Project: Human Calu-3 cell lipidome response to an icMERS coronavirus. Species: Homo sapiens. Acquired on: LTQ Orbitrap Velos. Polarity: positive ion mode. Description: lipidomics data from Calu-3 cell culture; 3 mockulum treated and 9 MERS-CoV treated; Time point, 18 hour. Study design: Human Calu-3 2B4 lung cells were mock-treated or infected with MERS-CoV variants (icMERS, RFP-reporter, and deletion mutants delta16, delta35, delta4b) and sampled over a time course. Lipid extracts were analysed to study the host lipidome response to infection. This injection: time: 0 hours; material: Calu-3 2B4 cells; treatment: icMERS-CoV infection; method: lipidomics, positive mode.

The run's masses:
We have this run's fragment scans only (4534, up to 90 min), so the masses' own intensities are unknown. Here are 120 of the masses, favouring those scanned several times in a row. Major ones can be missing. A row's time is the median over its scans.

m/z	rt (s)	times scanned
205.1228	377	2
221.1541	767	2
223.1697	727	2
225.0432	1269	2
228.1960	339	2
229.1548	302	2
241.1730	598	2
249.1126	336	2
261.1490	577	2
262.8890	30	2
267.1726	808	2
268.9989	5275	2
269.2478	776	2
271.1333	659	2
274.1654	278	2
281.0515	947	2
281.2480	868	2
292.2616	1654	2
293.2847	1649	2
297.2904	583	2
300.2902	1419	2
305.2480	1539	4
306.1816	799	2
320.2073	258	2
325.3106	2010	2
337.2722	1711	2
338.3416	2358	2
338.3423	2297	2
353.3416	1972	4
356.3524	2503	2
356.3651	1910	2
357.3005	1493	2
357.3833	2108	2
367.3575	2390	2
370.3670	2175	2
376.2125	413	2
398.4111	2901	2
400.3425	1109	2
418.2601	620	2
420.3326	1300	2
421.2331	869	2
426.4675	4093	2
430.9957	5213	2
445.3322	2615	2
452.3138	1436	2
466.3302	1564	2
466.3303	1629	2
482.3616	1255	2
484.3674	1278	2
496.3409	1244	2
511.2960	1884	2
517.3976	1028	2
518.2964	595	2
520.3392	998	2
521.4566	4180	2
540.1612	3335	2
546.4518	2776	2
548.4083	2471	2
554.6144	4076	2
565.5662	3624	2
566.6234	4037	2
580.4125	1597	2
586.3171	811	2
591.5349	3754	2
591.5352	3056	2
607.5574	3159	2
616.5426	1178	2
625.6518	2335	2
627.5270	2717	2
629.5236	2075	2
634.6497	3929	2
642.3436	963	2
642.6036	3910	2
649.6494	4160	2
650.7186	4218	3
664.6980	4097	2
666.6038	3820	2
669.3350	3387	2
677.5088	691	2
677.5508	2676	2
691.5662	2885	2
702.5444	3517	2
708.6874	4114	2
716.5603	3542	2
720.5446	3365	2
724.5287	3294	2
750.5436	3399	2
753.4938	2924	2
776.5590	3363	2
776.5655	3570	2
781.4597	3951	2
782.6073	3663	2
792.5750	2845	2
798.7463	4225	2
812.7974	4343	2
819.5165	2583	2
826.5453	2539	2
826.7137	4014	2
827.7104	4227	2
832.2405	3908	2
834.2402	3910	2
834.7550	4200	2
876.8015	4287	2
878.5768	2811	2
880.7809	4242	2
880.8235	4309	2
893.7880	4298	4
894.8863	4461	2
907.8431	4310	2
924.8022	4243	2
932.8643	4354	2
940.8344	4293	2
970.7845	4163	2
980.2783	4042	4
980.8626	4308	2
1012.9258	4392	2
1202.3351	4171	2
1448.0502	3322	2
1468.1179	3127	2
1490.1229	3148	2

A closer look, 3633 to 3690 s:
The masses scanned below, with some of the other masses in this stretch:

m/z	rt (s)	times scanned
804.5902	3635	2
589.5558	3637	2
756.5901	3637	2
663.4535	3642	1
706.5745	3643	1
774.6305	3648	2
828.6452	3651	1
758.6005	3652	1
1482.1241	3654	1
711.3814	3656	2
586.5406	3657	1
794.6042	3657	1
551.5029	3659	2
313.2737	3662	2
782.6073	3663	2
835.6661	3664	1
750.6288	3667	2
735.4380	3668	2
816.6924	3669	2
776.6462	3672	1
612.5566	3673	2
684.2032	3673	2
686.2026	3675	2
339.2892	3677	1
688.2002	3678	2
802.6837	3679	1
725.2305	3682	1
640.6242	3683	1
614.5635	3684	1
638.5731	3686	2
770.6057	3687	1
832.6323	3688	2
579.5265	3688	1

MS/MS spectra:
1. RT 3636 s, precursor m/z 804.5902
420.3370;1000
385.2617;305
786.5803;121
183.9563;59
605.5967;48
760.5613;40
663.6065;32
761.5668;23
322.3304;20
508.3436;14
Ion formula C47H83NO7P+; adduct and structure open. (p = 0.97). Class: Glycerophospholipids. A better scan would help confirm this.
Fragment ions:
- 385.2617: C24H35NO3+•
- 786.5803: C47H81NO6P+ (H2O lost)

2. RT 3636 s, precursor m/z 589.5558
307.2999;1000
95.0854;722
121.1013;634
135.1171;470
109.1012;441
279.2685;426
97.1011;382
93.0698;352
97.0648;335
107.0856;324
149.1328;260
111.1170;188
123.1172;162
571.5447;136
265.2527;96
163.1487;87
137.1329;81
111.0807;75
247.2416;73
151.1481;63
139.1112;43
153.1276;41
Ion formula C39H73O3+; adduct and structure open. (p = 0.99).
Fragment ions:
- 93.0698: C7H9+
- 95.0854: C7H11+
- 97.0648: C6H9O+
- 97.1011: C7H13+
- 107.0856: C8H11+
- 109.1012: C8H13+
- 111.0807: C7H11O+
- 111.1170: C8H15+
- 121.1013: C9H13+
- 123.1172: C9H15+
- 135.1171: C10H15+
- 137.1329: C10H17+
- 139.1112: C9H15O+
- 149.1328: C11H17+
- 151.1481: C11H19+
- 153.1276: C10H17O+
- 163.1487: C12H19+
- 247.2416: C18H31+
- 265.2527: C18H33O+
- 279.2685: C19H35O+
- 307.2999: C21H39O+
- 571.5447: C39H71O2+ (H2O lost)

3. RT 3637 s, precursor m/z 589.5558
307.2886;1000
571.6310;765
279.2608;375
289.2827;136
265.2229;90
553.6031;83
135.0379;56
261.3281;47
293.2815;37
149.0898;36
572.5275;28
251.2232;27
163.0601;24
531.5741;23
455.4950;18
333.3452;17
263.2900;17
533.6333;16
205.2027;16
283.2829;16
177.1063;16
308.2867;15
Ion formula C39H73O3+; adduct and structure open. A better scan would help confirm this. Much of the strong signal is not assigned to this ion.

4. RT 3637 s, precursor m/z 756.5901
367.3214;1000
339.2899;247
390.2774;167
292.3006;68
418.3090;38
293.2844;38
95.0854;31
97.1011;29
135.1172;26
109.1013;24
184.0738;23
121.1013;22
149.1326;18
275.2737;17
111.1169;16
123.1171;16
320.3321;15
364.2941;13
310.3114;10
Ion formula C43H83NO7P+; adduct and structure open. (p = 0.99). Class: Glycerophospholipids.
Fragment ions:
- 292.3006: C20H38N+
- 339.2899: C21H39O3+
- 367.3214: C23H43O3+
- 390.2774: C20H41NO4P+

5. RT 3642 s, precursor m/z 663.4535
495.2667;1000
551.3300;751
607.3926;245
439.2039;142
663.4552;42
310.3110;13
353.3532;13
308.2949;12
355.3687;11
[M+H]+ of C42H63O4P; probably Tris(2,4-di-tert-butylphenyl)phosphate, CC(C)(C)c1ccc(OP(=O)(Oc2ccc(C(C)(C)C)cc2C(C)(C)C)Oc2ccc(C(C)(C)C)cc2C(C)(C)C)c(C(C)(C)C)c1 or a near isomer. (p = 0.75).
Possible structures for C42H63O4P [M+H]+ (probability):
- 0.40 Tris(2,4-di-tert-butylphenyl)phosphate, CC(C)(C)c1ccc(OP(=O)(Oc2ccc(C(C)(C)C)cc2C(C)(C)C)Oc2ccc(C(C)(C)C)cc2C(C)(C)C)c(C(C)(C)C)c1
- 0.04 tris(3,5-ditert-butylphenyl) phosphate, CC(C)(C)c1cc(OP(=O)(Oc2cc(C(C)(C)C)cc(C(C)(C)C)c2)Oc2cc(C(C)(C)C)cc(C(C)(C)C)c2)cc(C(C)(C)C)c1
- 0.56 something else
Fragment ions:
- 439.2039: C26H32O4P+
- 495.2667: C30H40O4P+ (C12H24 lost)
- 551.3300: C34H48O4P+ (C8H16 lost)
- 607.3926: C38H56O4P+ (C4H8 lost)
- 663.4552: C42H64O4P+ (precursor)

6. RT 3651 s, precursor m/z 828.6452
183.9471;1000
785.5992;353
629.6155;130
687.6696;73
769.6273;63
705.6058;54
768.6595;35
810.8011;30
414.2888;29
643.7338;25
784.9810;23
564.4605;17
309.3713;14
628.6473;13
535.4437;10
Best ion formula, uncertain: C47H91NO8P+. A better scan would help confirm this. Much of the strong signal is not assigned to this ion.

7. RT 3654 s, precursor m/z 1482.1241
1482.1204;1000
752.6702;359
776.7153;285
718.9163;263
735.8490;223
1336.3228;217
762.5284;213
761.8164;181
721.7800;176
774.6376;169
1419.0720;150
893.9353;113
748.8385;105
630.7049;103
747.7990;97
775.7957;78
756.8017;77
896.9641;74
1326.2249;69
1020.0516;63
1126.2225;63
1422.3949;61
Best ion formula, uncertain: C82H160N2NaO14P2+. Another ion of the same compound would help confirm this. Much of the strong signal is not assigned to this ion.

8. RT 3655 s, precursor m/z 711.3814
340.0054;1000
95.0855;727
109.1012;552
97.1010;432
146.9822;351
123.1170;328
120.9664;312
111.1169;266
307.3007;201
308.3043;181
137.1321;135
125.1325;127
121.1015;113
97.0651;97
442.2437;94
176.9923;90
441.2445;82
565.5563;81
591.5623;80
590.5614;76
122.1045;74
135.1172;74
Low-mass fragments fit 137.1321 C10H17+, 135.1172 C10H15+, 125.1325 C9H17+, 123.1170 C9H15+, 121.1015 C9H13+, 111.1169 C8H15+, 109.1012 C8H13+, 97.1010 C7H13+, 97.0651 C6H9O+, 95.0855 C7H11+.

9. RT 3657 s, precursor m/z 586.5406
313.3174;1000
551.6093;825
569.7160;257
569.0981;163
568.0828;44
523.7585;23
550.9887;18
Best ion formula, uncertain: C35H72NO5+. A better scan would help confirm this. Much of the strong signal is not assigned to this ion.

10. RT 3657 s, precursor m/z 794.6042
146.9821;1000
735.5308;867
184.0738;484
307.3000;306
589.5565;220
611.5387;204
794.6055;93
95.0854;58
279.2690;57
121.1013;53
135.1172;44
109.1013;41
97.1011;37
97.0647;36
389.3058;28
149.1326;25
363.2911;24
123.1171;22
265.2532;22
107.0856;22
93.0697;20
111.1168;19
Tentatively the lipid PC O-36:2 (C44H86NO7P, [M+Na]+). (p = 0.66).
Fragment ions:
- 95.0854: C7H11+
- 109.1013: C8H13+
- 121.1013: C9H13+
- 135.1172: C10H15+
- 146.9821: C2H5NaO4P+
- 279.2690: C19H35O+
- 307.3000: C21H39O+
- 735.5308: C41H77NaO7P+ (C3H9N lost)
- 794.6055: C44H86NNaO7P+ (precursor)

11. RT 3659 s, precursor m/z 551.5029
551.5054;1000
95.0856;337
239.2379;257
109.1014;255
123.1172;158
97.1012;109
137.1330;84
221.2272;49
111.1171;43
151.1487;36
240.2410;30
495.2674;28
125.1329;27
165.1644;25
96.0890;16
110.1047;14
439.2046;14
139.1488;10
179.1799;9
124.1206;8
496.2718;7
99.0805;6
Ion formula C35H67O4+; adduct and structure open. (p = 1.00). Class: Glycerolipids.
Fragment ions:
- 95.0856: C7H11+
- 97.1012: C7H13+
- 109.1014: C8H13+
- 111.1171: C8H15+
- 123.1172: C9H15+
- 125.1329: C9H17+
- 137.1330: C10H17+
- 151.1487: C11H19+
- 165.1644: C12H21+
- 221.2272: C16H29+
- 239.2379: C16H31O+
- 551.5054: C35H67O4+ (precursor)

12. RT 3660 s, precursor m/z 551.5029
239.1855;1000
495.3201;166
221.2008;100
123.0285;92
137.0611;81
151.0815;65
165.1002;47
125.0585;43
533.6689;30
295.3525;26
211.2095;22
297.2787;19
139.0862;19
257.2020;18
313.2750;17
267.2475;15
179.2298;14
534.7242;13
Best ion formula, uncertain: C35H67O4+. A better scan would help confirm this.

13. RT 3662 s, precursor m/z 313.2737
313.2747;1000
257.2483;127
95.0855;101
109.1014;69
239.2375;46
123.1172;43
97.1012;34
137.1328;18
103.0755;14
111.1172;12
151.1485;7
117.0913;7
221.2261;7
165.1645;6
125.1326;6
Ion formula C19H37O3+; adduct and structure open. (p = 1.00). Class: Glycerolipids.
Fragment ions:
- 95.0855: C7H11+
- 97.1012: C7H13+
- 103.0755: C5H11O2+
- 109.1014: C8H13+
- 111.1172: C8H15+
- 117.0913: C6H13O2+ (C13H24O lost)
- 123.1172: C9H15+ (C10H22O3 lost)
- 125.1326: C9H17+ (C10H20O3 lost)
- 137.1328: C10H17+ (C9H20O3 lost)
- 151.1485: C11H19+ (C8H18O3 lost)
- 165.1645: C12H21+ (C7H16O3 lost)
- 221.2261: C16H29+ (C3H8O3 lost)
- 239.2375: C16H31O+ (C3H6O2 lost)
- 257.2483: C16H33O2+ (C3H4O lost)
- 313.2747: C19H37O3+ (precursor)

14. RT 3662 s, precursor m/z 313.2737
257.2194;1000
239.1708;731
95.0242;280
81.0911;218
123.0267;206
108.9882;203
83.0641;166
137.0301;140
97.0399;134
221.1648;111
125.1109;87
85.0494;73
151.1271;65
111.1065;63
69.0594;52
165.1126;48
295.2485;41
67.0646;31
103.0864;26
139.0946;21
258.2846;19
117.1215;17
Best ion formula, uncertain: C19H37O3+. A better scan would help confirm this. Much of the strong signal is not assigned to this ion.

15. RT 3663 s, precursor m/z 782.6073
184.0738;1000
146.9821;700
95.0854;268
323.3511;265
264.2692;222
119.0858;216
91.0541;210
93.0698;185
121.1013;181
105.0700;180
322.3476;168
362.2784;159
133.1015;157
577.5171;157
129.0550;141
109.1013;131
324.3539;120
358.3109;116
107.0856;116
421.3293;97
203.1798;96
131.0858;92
Tentatively the lipid PE O-40:4 (C45H84NO7P, [M+H]+). A better scan would help confirm this. (p = 0.67).
Fragment ions:
- 91.0541: C7H7+
- 93.0698: C7H9+
- 95.0854: C7H11+
- 105.0700: C8H9+
- 107.0856: C8H11+
- 109.1013: C8H13+
- 119.0858: C9H11+
- 121.1013: C9H13+
- 129.0550: C6H9O3+
- 131.0858: C10H11+
- 133.1015: C10H13+
- 184.0738: C5H15NO4P+
- 203.1798: C15H23+
- 264.2692: C18H34N+
- 322.3476: C22H44N+
- 358.3109: C24H40NO+

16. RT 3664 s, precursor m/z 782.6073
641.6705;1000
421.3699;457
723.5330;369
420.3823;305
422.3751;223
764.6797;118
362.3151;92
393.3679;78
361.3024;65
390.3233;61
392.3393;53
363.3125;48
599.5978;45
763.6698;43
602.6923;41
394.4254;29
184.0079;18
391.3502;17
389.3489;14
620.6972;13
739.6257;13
Best ion formula, uncertain: C45H85NO7P+. A better scan would help confirm this.

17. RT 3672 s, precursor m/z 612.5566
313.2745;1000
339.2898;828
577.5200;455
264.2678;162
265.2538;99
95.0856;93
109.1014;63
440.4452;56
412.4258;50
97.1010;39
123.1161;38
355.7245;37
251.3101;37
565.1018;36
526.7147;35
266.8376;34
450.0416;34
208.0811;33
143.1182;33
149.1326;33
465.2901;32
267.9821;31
diacylglycerol; DG 16:0_18:1; C37H70O5; [M+NH4]+.
Fragment ions:
- 95.0856: C7H11+
- 109.1014: C8H13+
- 265.2538: C18H33O+
- 313.2745: C19H37O3+
- 339.2898: C21H39O3+
- 440.4452: C28H58NO2+ (C9H16O3 lost)
- 577.5200: C37H69O4+ (H2O + NH3 lost)

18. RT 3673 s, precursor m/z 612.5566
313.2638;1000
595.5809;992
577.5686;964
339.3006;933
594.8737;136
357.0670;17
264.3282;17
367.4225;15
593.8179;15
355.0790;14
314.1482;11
Ion formula C37H74NO5+; adduct and structure open. A better scan would help confirm this. Much of the strong signal is not assigned to this ion.

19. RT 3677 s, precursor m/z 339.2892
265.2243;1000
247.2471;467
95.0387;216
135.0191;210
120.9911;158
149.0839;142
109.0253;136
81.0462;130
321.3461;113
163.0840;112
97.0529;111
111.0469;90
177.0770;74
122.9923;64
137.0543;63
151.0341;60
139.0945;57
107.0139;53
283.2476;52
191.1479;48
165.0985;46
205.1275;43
Best ion formula, uncertain: C21H39O3+. A better scan would help confirm this. Much of the strong signal is not assigned to this ion.

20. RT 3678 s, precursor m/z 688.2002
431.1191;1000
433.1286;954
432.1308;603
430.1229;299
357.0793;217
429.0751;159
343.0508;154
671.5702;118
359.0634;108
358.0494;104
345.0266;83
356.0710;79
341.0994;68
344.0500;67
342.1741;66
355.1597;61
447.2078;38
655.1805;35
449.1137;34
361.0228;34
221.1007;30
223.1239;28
Tentative formulas, best first: C29H39NO16P+, score 0.09.

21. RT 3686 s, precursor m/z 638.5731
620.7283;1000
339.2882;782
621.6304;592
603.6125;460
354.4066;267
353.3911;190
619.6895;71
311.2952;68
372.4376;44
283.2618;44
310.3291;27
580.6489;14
Best ion formula, uncertain: C39H76NO5+. Much of the strong signal is not assigned to this ion.

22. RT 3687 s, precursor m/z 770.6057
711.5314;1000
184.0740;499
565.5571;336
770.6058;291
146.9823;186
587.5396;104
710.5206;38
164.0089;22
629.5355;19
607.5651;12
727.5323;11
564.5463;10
Best ion formula, uncertain: C42H86NNaO7P+. (p = 0.81).
Fragment ions:
- 146.9823: C2H5NaO4P+
- 565.5571: C37H73O3+
- 711.5314: C39H77NaO7P+ (C3H9N lost)
- 770.6058: C42H86NNaO7P+ (precursor)

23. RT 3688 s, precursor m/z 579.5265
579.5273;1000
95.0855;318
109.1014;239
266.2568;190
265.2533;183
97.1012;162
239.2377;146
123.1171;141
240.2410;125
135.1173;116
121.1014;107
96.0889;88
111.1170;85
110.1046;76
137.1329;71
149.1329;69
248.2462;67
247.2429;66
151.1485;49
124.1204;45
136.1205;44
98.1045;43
Low-mass fragments fit 151.1485 C11H19+, 149.1329 C11H17+, 137.1329 C10H17+, 135.1173 C10H15+, 123.1171 C9H15+, 121.1014 C9H13+, 111.1170 C8H15+, 109.1014 C8H13+, 97.1012 C7H13+, 95.0855 C7H11+.

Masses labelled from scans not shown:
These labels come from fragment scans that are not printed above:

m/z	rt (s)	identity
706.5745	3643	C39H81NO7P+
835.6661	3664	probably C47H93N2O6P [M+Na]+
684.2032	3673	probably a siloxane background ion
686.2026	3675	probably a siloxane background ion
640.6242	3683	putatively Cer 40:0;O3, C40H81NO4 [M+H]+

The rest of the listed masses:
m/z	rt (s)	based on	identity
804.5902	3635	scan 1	probably C47H83NO7P+
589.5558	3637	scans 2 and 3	C39H73O3+
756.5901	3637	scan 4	C43H83NO7P+
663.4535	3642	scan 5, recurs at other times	likely Tris(2,4-di-tert-butylphenyl)phosphate or an isomer, C42H63O4P [M+H]+, usually a lab contaminant (perhaps background, or a peak's tail)
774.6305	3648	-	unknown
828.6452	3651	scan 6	tentatively C47H91NO8P+ (the spectrum may be mixed)
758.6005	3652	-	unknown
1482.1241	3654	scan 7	tentatively C82H160N2NaO14P2+ (the spectrum may be mixed)
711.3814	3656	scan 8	unknown
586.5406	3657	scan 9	tentatively C35H72NO5+ (the spectrum may be mixed)
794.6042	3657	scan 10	tentatively PC O-36:2, C44H86NO7P [M+Na]+
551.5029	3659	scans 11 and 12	C35H67O4+
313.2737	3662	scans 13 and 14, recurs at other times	C19H37O3+ (perhaps background, or a peak's tail)
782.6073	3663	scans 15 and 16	tentatively PE O-40:4, C45H84NO7P [M+H]+
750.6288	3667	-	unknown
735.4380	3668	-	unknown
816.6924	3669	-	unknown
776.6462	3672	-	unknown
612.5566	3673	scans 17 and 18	DG 16:0_18:1, C37H70O5 [M+NH4]+
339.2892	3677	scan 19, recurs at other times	tentatively C21H39O3+ (the spectrum may be mixed) (perhaps background, or a peak's tail)
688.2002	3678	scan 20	unknown
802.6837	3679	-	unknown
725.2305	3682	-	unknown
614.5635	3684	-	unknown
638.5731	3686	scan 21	tentatively C39H76NO5+ (the spectrum may be mixed)
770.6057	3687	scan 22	tentatively C42H86NNaO7P+
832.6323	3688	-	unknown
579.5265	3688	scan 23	unknown